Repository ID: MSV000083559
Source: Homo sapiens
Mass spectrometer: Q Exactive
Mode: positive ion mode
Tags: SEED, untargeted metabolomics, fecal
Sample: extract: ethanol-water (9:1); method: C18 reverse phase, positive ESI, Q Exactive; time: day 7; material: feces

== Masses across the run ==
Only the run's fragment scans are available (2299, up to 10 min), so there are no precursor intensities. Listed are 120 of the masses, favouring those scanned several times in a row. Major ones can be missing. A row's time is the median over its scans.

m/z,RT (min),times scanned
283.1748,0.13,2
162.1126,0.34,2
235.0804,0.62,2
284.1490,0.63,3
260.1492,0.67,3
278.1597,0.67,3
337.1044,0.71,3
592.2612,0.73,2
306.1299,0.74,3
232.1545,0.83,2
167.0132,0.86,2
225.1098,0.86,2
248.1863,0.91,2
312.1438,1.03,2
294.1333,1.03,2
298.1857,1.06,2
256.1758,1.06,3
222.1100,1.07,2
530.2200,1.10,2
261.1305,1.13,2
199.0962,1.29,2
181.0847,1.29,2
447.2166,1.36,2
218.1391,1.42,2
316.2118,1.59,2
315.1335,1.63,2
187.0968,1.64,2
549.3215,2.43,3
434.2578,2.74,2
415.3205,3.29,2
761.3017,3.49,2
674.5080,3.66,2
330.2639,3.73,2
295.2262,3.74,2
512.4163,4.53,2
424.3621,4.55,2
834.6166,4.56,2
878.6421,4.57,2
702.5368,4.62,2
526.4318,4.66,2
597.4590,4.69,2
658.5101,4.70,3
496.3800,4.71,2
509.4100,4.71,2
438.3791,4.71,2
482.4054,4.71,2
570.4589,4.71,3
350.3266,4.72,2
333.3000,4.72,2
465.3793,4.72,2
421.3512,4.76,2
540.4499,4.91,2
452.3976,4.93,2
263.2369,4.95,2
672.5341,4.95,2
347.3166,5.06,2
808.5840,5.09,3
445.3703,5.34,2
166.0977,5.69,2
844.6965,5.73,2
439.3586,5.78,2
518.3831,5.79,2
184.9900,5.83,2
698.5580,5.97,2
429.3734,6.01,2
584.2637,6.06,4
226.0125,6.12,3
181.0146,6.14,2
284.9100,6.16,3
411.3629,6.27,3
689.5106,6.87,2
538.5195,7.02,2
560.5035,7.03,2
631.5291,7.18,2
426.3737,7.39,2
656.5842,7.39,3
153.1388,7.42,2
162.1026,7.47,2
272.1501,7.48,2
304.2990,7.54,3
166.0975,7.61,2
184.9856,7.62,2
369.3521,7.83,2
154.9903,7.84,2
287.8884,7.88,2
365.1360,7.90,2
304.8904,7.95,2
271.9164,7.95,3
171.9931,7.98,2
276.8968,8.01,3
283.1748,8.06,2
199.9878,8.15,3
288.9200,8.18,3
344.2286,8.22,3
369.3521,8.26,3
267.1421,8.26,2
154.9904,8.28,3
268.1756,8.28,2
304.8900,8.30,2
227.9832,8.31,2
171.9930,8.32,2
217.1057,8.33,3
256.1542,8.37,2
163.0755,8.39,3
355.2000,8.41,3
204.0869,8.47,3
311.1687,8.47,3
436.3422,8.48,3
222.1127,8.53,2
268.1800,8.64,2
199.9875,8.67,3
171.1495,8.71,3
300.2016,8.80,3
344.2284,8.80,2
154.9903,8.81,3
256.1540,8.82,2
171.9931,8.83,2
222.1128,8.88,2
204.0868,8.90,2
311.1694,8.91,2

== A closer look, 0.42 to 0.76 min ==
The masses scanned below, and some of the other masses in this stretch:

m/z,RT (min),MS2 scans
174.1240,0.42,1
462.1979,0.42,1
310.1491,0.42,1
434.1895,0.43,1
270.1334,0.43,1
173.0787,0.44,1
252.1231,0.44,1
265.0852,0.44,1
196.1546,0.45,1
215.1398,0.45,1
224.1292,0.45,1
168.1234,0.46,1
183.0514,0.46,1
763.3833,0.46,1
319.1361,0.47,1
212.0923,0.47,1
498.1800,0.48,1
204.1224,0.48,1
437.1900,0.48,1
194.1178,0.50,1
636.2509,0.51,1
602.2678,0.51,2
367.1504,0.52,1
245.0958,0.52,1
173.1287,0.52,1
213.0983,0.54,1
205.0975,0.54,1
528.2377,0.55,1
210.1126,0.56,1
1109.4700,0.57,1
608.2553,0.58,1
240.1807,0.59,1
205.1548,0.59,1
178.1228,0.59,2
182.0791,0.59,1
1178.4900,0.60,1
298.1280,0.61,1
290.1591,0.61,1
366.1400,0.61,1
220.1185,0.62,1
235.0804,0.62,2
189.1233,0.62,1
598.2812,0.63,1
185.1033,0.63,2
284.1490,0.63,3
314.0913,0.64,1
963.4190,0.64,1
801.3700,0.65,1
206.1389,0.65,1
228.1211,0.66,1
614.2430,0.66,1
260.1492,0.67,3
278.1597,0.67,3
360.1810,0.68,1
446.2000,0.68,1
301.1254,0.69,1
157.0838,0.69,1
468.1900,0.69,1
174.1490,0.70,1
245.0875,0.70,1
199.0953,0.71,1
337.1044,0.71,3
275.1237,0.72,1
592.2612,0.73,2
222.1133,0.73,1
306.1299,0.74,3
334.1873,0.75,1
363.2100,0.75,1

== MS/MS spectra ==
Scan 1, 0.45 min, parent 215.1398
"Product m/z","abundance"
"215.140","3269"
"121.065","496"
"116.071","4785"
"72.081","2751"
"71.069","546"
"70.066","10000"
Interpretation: Ion formula C10H19N2O3+; adduct and structure open. Estimated probability 1.00.
Peak assignments:
  70.066 C4H8N+
  72.081 C4H10N+
  116.071 C5H10NO2+ (loss of C5H9NO)
  121.065 C8H9O+
  215.140 C10H19N2O3+ precursor

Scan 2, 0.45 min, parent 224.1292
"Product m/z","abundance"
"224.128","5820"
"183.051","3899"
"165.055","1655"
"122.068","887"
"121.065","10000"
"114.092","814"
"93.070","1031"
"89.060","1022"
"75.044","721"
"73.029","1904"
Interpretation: Ion formula C12H18NO3+; adduct and structure open. Estimated probability 0.99.
Peak assignments:
  73.029 C3H5O2+
  75.044 C3H7O2+
  93.070 C7H9+
  114.092 C6H12NO+
  121.065 C8H9O+
  165.055 C9H9O3+ (loss of C3H9N)
  224.128 C12H18NO3+ precursor

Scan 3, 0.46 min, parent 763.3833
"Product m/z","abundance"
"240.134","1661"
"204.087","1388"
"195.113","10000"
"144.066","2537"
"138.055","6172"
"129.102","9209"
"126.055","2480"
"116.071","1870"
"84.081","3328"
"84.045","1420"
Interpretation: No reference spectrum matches. No confident formula. Low-mass fragments fit 144.066 C6H10NO3+, 116.071 C5H10NO2+, 84.081 C5H10N+, 84.045 C4H6NO+.

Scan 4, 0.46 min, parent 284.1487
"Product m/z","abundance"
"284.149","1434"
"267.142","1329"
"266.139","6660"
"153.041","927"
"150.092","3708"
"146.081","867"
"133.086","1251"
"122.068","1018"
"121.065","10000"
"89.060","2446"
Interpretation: Ion C14H22NO5+, likely [M+H]+ of C14H21NO5; structure open. Estimated probability 0.72.
Peak assignments:
  89.060 C4H9O2+
  121.065 C8H9O+
  133.086 C6H13O3+
  146.081 C6H12NO3+
  150.092 C9H12NO+
  266.139 C14H20NO4+ (loss of H2O)
  284.149 C14H22NO5+ precursor

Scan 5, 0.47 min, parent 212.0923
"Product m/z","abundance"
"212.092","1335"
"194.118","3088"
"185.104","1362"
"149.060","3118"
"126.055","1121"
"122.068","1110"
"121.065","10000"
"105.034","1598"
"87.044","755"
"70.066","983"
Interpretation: Ion formula C10H14NO4+; adduct and structure open. Estimated probability 0.95.
Peak assignments:
  70.066 C4H8N+
  87.044 C4H7O2+
  105.034 C7H5O+
  121.065 C8H9O+ (loss of C2H5NO3)
  126.055 C6H8NO2+ (loss of C4H6O2)
  149.060 C9H9O2+ (loss of CH5NO2)
  212.092 C10H14NO4+ precursor

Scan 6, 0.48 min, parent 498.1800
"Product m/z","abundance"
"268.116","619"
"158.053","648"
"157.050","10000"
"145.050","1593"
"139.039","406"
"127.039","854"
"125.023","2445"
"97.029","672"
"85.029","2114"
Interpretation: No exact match. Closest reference: Orcinol gentiobioside, Cc1cc(O)cc(OC2OC(COC3OC(CO)C(O)C(O)C3O)C(O)C(O)C2O)c1 ([M+NH4]+ 466.1919), shifted by +31.9898 (+O2). So [M+NH4]+ of C19H28O14. Treat the relationship as a lead only.
Peak assignments:
  85.029 C4H5O2+
  97.029 C5H5O2+
  127.039 C6H7O3+
  139.039 C7H7O3+
  145.050 C6H9O4+
  157.050 C7H9O4+

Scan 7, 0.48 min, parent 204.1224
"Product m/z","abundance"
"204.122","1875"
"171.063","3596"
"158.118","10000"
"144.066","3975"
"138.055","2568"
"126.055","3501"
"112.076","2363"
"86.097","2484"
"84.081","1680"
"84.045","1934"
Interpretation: Ion formula C9H18NO4+; adduct and structure open. Estimated probability 1.00. Class: Carboxylic acids and derivatives.
Peak assignments:
  84.045 C4H6NO+
  84.081 C5H10N+
  86.097 C5H12N+
  112.076 C6H10NO+ (loss of C3H8O3)
  126.055 C6H8NO2+
  138.055 C7H8NO2+
  144.066 C6H10NO3+ (loss of C3H8O)
  158.118 C8H16NO2+ (loss of CH2O2)
  204.122 C9H18NO4+ precursor

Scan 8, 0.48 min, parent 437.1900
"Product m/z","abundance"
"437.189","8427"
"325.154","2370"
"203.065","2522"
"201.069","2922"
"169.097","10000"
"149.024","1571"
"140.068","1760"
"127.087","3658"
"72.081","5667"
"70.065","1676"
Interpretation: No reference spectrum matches. Ranked ion formulas (unconfirmed): C19H30N2NaO8+, score 0.15. Low-mass fragments fit 72.081 C4H10N+, 70.065 C4H8N+.

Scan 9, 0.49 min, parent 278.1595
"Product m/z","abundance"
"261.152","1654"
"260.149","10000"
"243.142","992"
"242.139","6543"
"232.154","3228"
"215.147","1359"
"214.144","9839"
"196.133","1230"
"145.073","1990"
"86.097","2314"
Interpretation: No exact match. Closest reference: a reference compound, CC(C)CC(NC(C=O)C(O)C(O)C(O)CO)C(=O)O ([M+H]+ 294.1547), shifted by -15.9949 (-O). So [M+H]+ of C12H23NO6. The formula is firmer than the structure.
Peak assignments:
  86.097 C5H12N+
  196.133 C11H18NO2+
  214.144 C11H20NO3+ (loss of CH2O2 + H2O)
  232.154 C11H22NO4+ (loss of CH2O2)
  242.139 C12H20NO4+ (loss of 2 H2O)
  260.149 C12H22NO5+ (loss of H2O)

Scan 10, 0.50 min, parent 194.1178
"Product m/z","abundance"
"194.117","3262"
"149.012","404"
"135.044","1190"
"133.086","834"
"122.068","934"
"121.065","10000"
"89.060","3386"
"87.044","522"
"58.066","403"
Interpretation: Ion formula C11H16NO2+; adduct and structure open. Estimated probability 0.99.
Peak assignments:
  58.066 C3H8N+
  87.044 C4H7O2+
  121.065 C8H9O+ (loss of C3H7NO)
  135.044 C8H7O2+ (loss of C3H9N)
  194.117 C11H16NO2+ precursor
Ranked candidates for C11H15NO2 [M+H]+:
  0.16 N-[2-(4-hydroxyphenyl)ethyl]-N-methylacetamide, CC(=O)N(C)CCc1ccc(O)cc1
  0.04 N-[2-(4-hydroxyphenyl)ethyl]propanamide, CCC(=O)NCCc1ccc(O)cc1
  0.80 other

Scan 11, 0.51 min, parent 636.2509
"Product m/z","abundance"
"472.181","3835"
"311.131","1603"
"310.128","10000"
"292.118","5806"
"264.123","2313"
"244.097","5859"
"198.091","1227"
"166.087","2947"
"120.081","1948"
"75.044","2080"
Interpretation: Ion C27H42NO16+, likely [M+H]+ of C27H41NO16; structure open. Estimated probability 0.97.
Peak assignments:
  75.044 C3H7O2+
  120.081 C8H10N+
  166.087 C9H12NO2+
  198.091 C13H12NO+
  244.097 C14H14NO3+
  264.123 C14H18NO4+
  292.118 C15H18NO5+
  310.128 C15H20NO6+
  472.181 C21H30NO11+

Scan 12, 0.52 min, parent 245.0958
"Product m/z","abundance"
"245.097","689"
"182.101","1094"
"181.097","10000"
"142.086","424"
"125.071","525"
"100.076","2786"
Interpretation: Tentatively Cyclo(L-Pro-OMet), C[S+]([O-])CCC1NC(=O)C2CCCN2C1=O or a related isomer (C10H16N2O3S, [M+H]+). Estimated probability 0.59.
Peak assignments:
  100.076 C5H10NO+
  125.071 C6H9N2O+
  142.086 C7H12NO2+
  181.097 C9H13N2O2+ (loss of CH4OS)
  245.097 C10H17N2O3S+ precursor

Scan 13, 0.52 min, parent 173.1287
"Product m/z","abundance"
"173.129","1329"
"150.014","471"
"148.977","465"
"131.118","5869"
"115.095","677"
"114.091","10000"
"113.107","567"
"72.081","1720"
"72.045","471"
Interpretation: Neutral formula C8H16N2O2 ([M+H]+); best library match N-(4-acetamidobutyl)acetamide, SMILES CC(=O)NCCCCNC(C)=O.
Peak assignments:
  72.045 C3H6NO+
  72.081 C4H10N+
  113.107 C6H13N2+ (loss of C2H4O2)
  114.091 C6H12NO+ from *CCCCNC(C)=O
  131.118 C6H15N2O+ (loss of C2H2O)
  173.129 C8H17N2O2+ precursor

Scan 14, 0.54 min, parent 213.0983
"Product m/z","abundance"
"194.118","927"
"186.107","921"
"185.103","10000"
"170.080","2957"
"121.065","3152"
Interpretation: Ion C8H13N4O3+, likely [M+H]+ of C8H12N4O3; structure open. Estimated probability 0.76.
Peak assignments:
  170.080 C6H10N4O2+•
  185.103 C7H13N4O2+ (loss of CO)
Ranked candidates for C8H12N4O3 [M+H]+:
  0.26 CN(C=O)c1c(N)n(C)c(=O)n(C)c1=O
  0.74 other

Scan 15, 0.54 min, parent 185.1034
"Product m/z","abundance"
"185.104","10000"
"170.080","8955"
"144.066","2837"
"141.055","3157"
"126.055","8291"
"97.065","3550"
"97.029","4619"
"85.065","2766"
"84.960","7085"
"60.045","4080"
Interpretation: Ion formula probably C7H13N4O2+.

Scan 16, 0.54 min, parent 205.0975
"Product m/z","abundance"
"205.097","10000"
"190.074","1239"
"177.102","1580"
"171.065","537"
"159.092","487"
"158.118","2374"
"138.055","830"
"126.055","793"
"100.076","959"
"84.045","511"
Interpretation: Ion C11H13N2O2+, likely [M+H]+ of C11H12N2O2; structure open. Estimated probability 0.80.
Peak assignments:
  84.045 C4H6NO+
  100.076 C5H10NO+
  126.055 C6H8NO2+ (loss of C5H5N)
  138.055 C7H8NO2+ (loss of C4H5N)
  159.092 C10H11N2+ (loss of CH2O2)
  177.102 C10H13N2O+ (loss of CO)
  190.074 C10H10N2O2+•
  205.097 C11H13N2O2+ precursor

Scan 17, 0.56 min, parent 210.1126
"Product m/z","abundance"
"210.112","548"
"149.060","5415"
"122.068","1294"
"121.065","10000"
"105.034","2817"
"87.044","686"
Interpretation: Ion formula C11H16NO3+; adduct and structure open. Estimated probability 1.00.
Peak assignments:
  87.044 C4H7O2+
  105.034 C7H5O+
  121.065 C8H9O+ (loss of C3H7NO2)
  149.060 C9H9O2+ (loss of C2H7NO)
  210.112 C11H16NO3+ precursor

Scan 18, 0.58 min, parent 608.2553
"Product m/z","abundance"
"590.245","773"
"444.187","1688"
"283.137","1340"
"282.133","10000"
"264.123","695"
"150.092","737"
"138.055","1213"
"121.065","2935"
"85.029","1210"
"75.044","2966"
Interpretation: Ion C26H42NO15+, likely [M+H]+ of C26H41NO15; structure open. Estimated probability 0.97.
Peak assignments:
  75.044 C3H7O2+
  85.029 C4H5O2+
  121.065 C8H9O+
  138.055 C7H8NO2+
  150.092 C9H12NO+
  264.123 C14H18NO4+
  282.133 C14H20NO5+
  444.187 C20H30NO10+
  590.245 C26H40NO14+ (loss of H2O)

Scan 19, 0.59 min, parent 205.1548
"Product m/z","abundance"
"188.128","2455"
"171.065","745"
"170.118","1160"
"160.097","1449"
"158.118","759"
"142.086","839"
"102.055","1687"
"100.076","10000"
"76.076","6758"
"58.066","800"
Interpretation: Ion formula C9H21N2O3+; adduct and structure open. Estimated probability 0.99.
Peak assignments:
  58.066 C3H8N+
  76.076 C3H10NO+
  100.076 C5H10NO+
  102.055 C4H8NO2+
  142.086 C7H12NO2+
  158.118 C8H16NO2+ (loss of CH5NO)
  160.097 C7H14NO3+ (loss of C2H7N)
  170.118 C9H16NO2+ (loss of H2O + NH3)
  188.128 C9H18NO3+ (loss of NH3)

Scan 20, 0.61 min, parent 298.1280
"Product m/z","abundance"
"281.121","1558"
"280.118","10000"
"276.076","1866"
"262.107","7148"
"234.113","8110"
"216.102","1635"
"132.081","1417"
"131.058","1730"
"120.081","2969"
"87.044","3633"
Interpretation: Ion C14H20NO6+, likely [M+H]+ of C14H19NO6; structure open. Estimated probability 0.95.
Peak assignments:
  87.044 C4H7O2+
  120.081 C8H10N+
  132.081 C9H10N+
  216.102 C13H14NO2+
  234.113 C13H16NO3+ (loss of CH2O2 + H2O)
  262.107 C14H16NO4+ (loss of 2 H2O)
  280.118 C14H18NO5+ (loss of H2O)
Ranked candidates for C14H19NO6 [M+H]+:
  0.24 O=C(O)C(Cc1ccccc1)NCC1(O)OCC(O)C1O
  0.19 O=C(O)C(Cc1ccccc1)NCC(=O)C(O)C(O)CO
  0.57 other

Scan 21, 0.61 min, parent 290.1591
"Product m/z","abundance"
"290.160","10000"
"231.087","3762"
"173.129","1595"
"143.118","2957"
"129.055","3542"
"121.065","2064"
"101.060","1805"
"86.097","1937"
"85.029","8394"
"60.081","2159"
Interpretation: acylcarnitine; CAR 6:1;O2; C13H23NO6; [M+H]+. The places of the oxygens and of any double bond are not determined.
Peak assignments:
  60.081 C3H10N+
  85.029 C4H5O2+
  86.097 C5H12N+
  101.060 C5H9O2+
  121.065 C8H9O+
  129.055 C6H9O3+
  231.087 C10H15O6+ (loss of C3H9N)
  290.160 C13H24NO6+ precursor

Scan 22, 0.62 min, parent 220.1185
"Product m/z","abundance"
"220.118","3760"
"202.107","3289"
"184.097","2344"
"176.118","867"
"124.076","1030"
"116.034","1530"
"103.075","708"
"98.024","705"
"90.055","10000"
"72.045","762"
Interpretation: [M+H]+ of pantothenic acid (C9H17NO5); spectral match. CC(C)(CO)C(O)C(=O)NCCC(=O)O Isomers are not excluded.
Peak assignments:
  72.045 C3H6NO+
  90.055 C3H8NO2+
  98.024 C4H4NO2+
  103.075 C5H11O2+ from *C(O)C(C)(C)CO
  116.034 C4H6NO3+ from *C(=O)NCCC(=O)O
  124.076 C7H10NO+
  184.097 C9H14NO3+ (loss of 2 H2O)
  202.107 C9H16NO4+ (loss of H2O)
  220.118 C9H18NO5+ precursor

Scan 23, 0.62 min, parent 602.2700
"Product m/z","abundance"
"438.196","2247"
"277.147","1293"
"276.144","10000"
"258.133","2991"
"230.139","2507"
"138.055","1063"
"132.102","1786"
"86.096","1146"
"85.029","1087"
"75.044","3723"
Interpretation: Ion C24H44NO16+, likely [M+H]+ of C24H43NO16; structure open. Estimated probability 0.81.
Peak assignments:
  75.044 C3H7O2+
  85.029 C4H5O2+
  86.096 C5H12N+
  132.102 C6H14NO2+
  138.055 C7H8NO2+
  230.139 C11H20NO4+
  258.133 C12H20NO5+
  276.144 C12H22NO6+
  438.196 C18H32NO11+

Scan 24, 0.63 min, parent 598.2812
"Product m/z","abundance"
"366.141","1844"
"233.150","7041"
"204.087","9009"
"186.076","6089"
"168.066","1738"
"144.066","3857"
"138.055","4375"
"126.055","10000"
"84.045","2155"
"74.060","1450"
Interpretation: Ion C24H44N3O14+, likely [M+H]+ of C24H43N3O14; structure open. Estimated probability 1.00.
Peak assignments:
  74.060 C3H8NO+
  84.045 C4H6NO+
  126.055 C6H8NO2+
  138.055 C7H8NO2+
  144.066 C6H10NO3+
  168.066 C8H10NO3+
  186.076 C8H12NO4+
  204.087 C8H14NO5+
  233.150 C10H21N2O4+
  366.141 C14H24NO10+
Ranked candidates for C24H43N3O14 [M+H]+:
  0.08 CCC(C)C(NC(=O)C(N)C(C)OC1OC(CO)C(O)C(OC2OC(CO)C(O)C(O)C2O)C1NC(C)=O)C(=O)O (in silico)
  0.04 CC(=O)NC1C(OC(C)C(N)C(=O)NC(CC(C)C)C(=O)O)OC(CO)C(O)C1OC1OC(CO)C(O)C(O)C1O (in silico)
  0.88 other

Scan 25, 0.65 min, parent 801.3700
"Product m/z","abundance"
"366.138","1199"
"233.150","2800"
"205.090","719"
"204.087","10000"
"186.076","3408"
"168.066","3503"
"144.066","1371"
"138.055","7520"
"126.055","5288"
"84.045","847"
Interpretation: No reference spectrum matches. No confident formula. Low-mass fragments fit 144.066 C6H10NO3+, 84.045 C4H6NO+.

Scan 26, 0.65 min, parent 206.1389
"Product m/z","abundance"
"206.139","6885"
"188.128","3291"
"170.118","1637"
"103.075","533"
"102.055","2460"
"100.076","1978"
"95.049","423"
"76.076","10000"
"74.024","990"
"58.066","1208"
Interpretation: [M+H]+, C9H19NO4, CC(C)(CO)C(O)C(=O)NCCCO, Dexpanthenol [level 2] Stereochemistry is not determined.
Peak assignments:
  58.066 C3H8N+
  74.024 C2H4NO2+
  76.076 C3H10NO+
  95.049 C6H7O+
  102.055 C4H8NO2+ from *C(=O)NCCCO
  103.075 C5H11O2+ from *C(O)C(C)(C)CO
  170.118 C9H16NO2+ (loss of 2 H2O)
  188.128 C9H18NO3+ (loss of H2O)
  206.139 C9H20NO4+ precursor

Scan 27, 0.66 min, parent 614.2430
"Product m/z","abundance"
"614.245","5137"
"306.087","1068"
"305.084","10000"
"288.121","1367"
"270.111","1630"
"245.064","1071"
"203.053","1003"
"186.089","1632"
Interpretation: Ion C26H41NNaO14+, likely [M+Na]+ of C26H41NO14; structure open. This ion alone may not settle the call. Estimated probability 0.92.
Peak assignments:
  186.089 C10H13NNaO+
  203.053 C6H12NaO6+
  245.064 C8H14NaO7+
  270.111 C14H17NNaO3+
  288.121 C14H19NNaO4+
  305.084 C10H18NaO9+
  614.245 C26H41NNaO14+ precursor

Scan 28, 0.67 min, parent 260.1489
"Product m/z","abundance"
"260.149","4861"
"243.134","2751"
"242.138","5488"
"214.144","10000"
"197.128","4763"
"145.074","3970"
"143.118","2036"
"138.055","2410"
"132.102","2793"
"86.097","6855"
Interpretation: Elutes with scan 9, and the two masses fit one molecule, C12H23NO6, as [M+H]+ there and [M+H-H2O]+ here. So this ion is probably C12H22NO5+.
Peak assignments:
  86.097 C5H12N+
  132.102 C6H14NO2+
  138.055 C7H8NO2+
  214.144 C11H20NO3+ (loss of CH2O2)
  242.138 C12H20NO4+ (loss of H2O)
  260.149 C12H22NO5+ precursor

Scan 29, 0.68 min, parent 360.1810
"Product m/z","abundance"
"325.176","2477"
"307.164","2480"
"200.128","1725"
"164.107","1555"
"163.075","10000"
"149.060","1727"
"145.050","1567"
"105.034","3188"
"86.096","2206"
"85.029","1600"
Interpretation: Ion formula probably C20H26NO5+. Estimated probability 0.83.
Peak assignments:
  85.029 C4H5O2+
  105.034 C7H5O+
  145.050 C6H9O4+
  149.060 C9H9O2+
  163.075 C10H11O2+
  164.107 C10H14NO+
  200.128 C10H18NO3+

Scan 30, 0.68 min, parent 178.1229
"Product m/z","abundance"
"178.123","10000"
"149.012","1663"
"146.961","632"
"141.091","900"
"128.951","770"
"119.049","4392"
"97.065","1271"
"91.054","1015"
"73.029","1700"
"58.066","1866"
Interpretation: Tentatively trimethyl(phenacyl)azanium, C[N+](C)(C)CC(=O)c1ccccc1 or a related isomer (C11H16NO, [M]+). Estimated probability 0.51.
Peak assignments:
  58.066 C3H8N+
  91.054 C7H7+ (loss of C4H9NO)
  97.065 C6H9O+ (loss of C5H7N)
  119.049 C8H7O+ (loss of C3H9N)
  178.123 C11H16NO+ precursor
Ranked candidates for C11H16NO [M]+:
  0.25 trimethyl(phenacyl)azanium, C[N+](C)(C)CC(=O)c1ccccc1
  0.75 other

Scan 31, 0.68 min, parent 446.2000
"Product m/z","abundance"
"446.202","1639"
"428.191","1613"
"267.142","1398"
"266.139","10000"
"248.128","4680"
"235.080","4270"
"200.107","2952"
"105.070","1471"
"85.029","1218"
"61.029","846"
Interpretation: Ion C20H32NO10+, likely [M+H]+ of C20H31NO10; structure open. Estimated probability 0.93.
Peak assignments:
  61.029 C2H5O2+
  85.029 C4H5O2+
  105.070 C8H9+
  200.107 C13H14NO+
  235.080 C9H15O7+
  248.128 C14H18NO3+
  266.139 C14H20NO4+
  428.191 C20H30NO9+ (loss of H2O)
  446.202 C20H32NO10+ precursor

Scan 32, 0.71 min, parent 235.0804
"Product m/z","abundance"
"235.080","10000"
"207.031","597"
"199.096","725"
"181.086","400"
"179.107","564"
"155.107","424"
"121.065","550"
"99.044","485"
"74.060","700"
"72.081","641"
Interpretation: Comes out with scan 14, and together they fit one molecule, C8H12N4O3, as [M+H]+ there and [M+Na]+ here. Without that clue: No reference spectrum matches. No confident formula. Low-mass fragments fit 74.060 C3H8NO+, 72.081 C4H10N+.

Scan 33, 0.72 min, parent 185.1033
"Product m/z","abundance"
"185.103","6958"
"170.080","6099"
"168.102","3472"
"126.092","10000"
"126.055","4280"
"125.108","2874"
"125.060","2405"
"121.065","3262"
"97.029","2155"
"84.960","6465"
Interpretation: Ion formula probably C7H13N4O2+. This spectrum alone may not be enough to confirm it.

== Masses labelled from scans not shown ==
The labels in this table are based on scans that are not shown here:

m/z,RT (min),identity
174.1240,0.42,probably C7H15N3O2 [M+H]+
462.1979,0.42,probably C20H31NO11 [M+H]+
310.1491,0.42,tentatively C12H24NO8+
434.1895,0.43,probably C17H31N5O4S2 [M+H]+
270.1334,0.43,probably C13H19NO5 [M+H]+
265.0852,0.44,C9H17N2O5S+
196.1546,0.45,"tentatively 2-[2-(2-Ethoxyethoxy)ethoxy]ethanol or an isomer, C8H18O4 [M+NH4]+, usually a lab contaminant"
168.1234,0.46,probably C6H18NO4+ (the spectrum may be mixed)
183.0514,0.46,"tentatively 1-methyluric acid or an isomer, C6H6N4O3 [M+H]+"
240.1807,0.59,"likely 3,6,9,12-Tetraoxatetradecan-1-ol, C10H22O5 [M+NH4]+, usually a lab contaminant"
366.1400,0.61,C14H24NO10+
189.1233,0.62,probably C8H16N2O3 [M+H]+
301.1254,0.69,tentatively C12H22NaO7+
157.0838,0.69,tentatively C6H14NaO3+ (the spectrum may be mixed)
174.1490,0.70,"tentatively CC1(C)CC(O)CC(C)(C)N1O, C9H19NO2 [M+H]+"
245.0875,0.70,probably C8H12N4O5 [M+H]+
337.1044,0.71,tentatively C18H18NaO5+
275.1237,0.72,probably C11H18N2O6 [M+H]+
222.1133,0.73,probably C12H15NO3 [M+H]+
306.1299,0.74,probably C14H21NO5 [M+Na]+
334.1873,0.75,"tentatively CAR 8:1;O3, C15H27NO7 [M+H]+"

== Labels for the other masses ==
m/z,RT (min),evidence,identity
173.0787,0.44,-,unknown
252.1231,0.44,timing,probably [M+H-H2O]+ of the molecule that gives 270.1334 (C13H19NO5)
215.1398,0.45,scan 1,C10H19N2O3+
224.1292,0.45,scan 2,C12H18NO3+
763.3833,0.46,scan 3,unknown
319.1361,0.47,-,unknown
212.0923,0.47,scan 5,C10H14NO4+
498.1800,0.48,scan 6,probably C19H28O14 [M+NH4]+
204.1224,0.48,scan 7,C9H18NO4+
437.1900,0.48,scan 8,unknown
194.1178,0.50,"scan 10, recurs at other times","C11H16NO2+ (perhaps background, or a peak's tail)"
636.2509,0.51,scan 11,probably C27H41NO16 [M+H]+
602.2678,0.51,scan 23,probably C24H43NO16 [M+H]+
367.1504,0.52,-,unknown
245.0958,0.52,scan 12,"tentatively Cyclo(L-Pro-OMet) or an isomer, C10H16N2O3S [M+H]+"
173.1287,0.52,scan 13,"putatively N-(4-acetamidobutyl)acetamide, C8H16N2O2 [M+H]+"
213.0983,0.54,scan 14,probably C8H12N4O3 [M+H]+
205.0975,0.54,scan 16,probably C11H12N2O2 [M+H]+
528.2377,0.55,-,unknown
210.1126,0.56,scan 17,C11H16NO3+
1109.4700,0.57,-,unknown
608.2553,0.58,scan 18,probably C26H41NO15 [M+H]+
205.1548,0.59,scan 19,C9H21N2O3+
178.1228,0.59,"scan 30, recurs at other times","tentatively trimethyl(phenacyl)azanium or an isomer, C11H16NO [M]+ (perhaps background, or a peak's tail)"
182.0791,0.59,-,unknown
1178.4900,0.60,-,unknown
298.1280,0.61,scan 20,probably C14H19NO6 [M+H]+
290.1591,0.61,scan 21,"CAR 6:1;O2, C13H23NO6 [M+H]+"
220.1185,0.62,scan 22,"putatively pantothenic acid, C9H17NO5 [M+H]+"
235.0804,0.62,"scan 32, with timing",probably [M+Na]+ of the molecule that gives 213.0983 (C8H12N4O3)
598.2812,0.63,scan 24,probably C24H43N3O14 [M+H]+
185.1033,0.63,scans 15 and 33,tentatively C7H13N4O2+
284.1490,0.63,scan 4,probably C14H21NO5 [M+H]+
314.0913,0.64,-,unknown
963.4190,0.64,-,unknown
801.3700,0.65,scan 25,unknown
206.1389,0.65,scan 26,"putatively Dexpanthenol, C9H19NO4 [M+H]+"
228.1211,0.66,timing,probably [M+Na]+ of the molecule that gives 206.1389 (putatively Dexpanthenol)
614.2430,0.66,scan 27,probably C26H41NO14 [M+Na]+
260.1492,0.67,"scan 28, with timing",probably [M+H-H2O]+ of the molecule that gives 278.1597 (C12H23NO6)
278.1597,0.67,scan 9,probably C12H23NO6 [M+H]+
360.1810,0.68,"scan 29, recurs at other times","tentatively C20H26NO5+ (perhaps background, or a peak's tail)"
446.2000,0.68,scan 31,probably C20H31NO10 [M+H]+
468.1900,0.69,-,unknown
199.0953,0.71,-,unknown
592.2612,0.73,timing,probably [M+H]+ of the molecule that gives 614.2430 (C26H41NO14)
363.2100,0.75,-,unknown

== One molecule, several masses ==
- At 0.43 min, 2 masses probably come from one molecule, C13H19NO5: 270.1334 [M+H]+ and 252.1231 [M+H-H2O]+.
- At 0.54 min, 2 masses probably come from one molecule, C8H12N4O3: 213.0983 [M+H]+ and 235.0804 [M+Na]+.
- At 0.65 min, 2 masses probably come from one molecule, putatively Dexpanthenol (C9H19NO4): 206.1389 [M+H]+ and 228.1211 [M+Na]+.
- At 0.66 min, 2 masses probably come from one molecule, C26H41NO14: 614.2430 [M+Na]+ and 592.2612 [M+H]+.
- At 0.67 min, 2 masses probably come from one molecule, C12H23NO6: 278.1597 [M+H]+ and 260.1492 [M+H-H2O]+.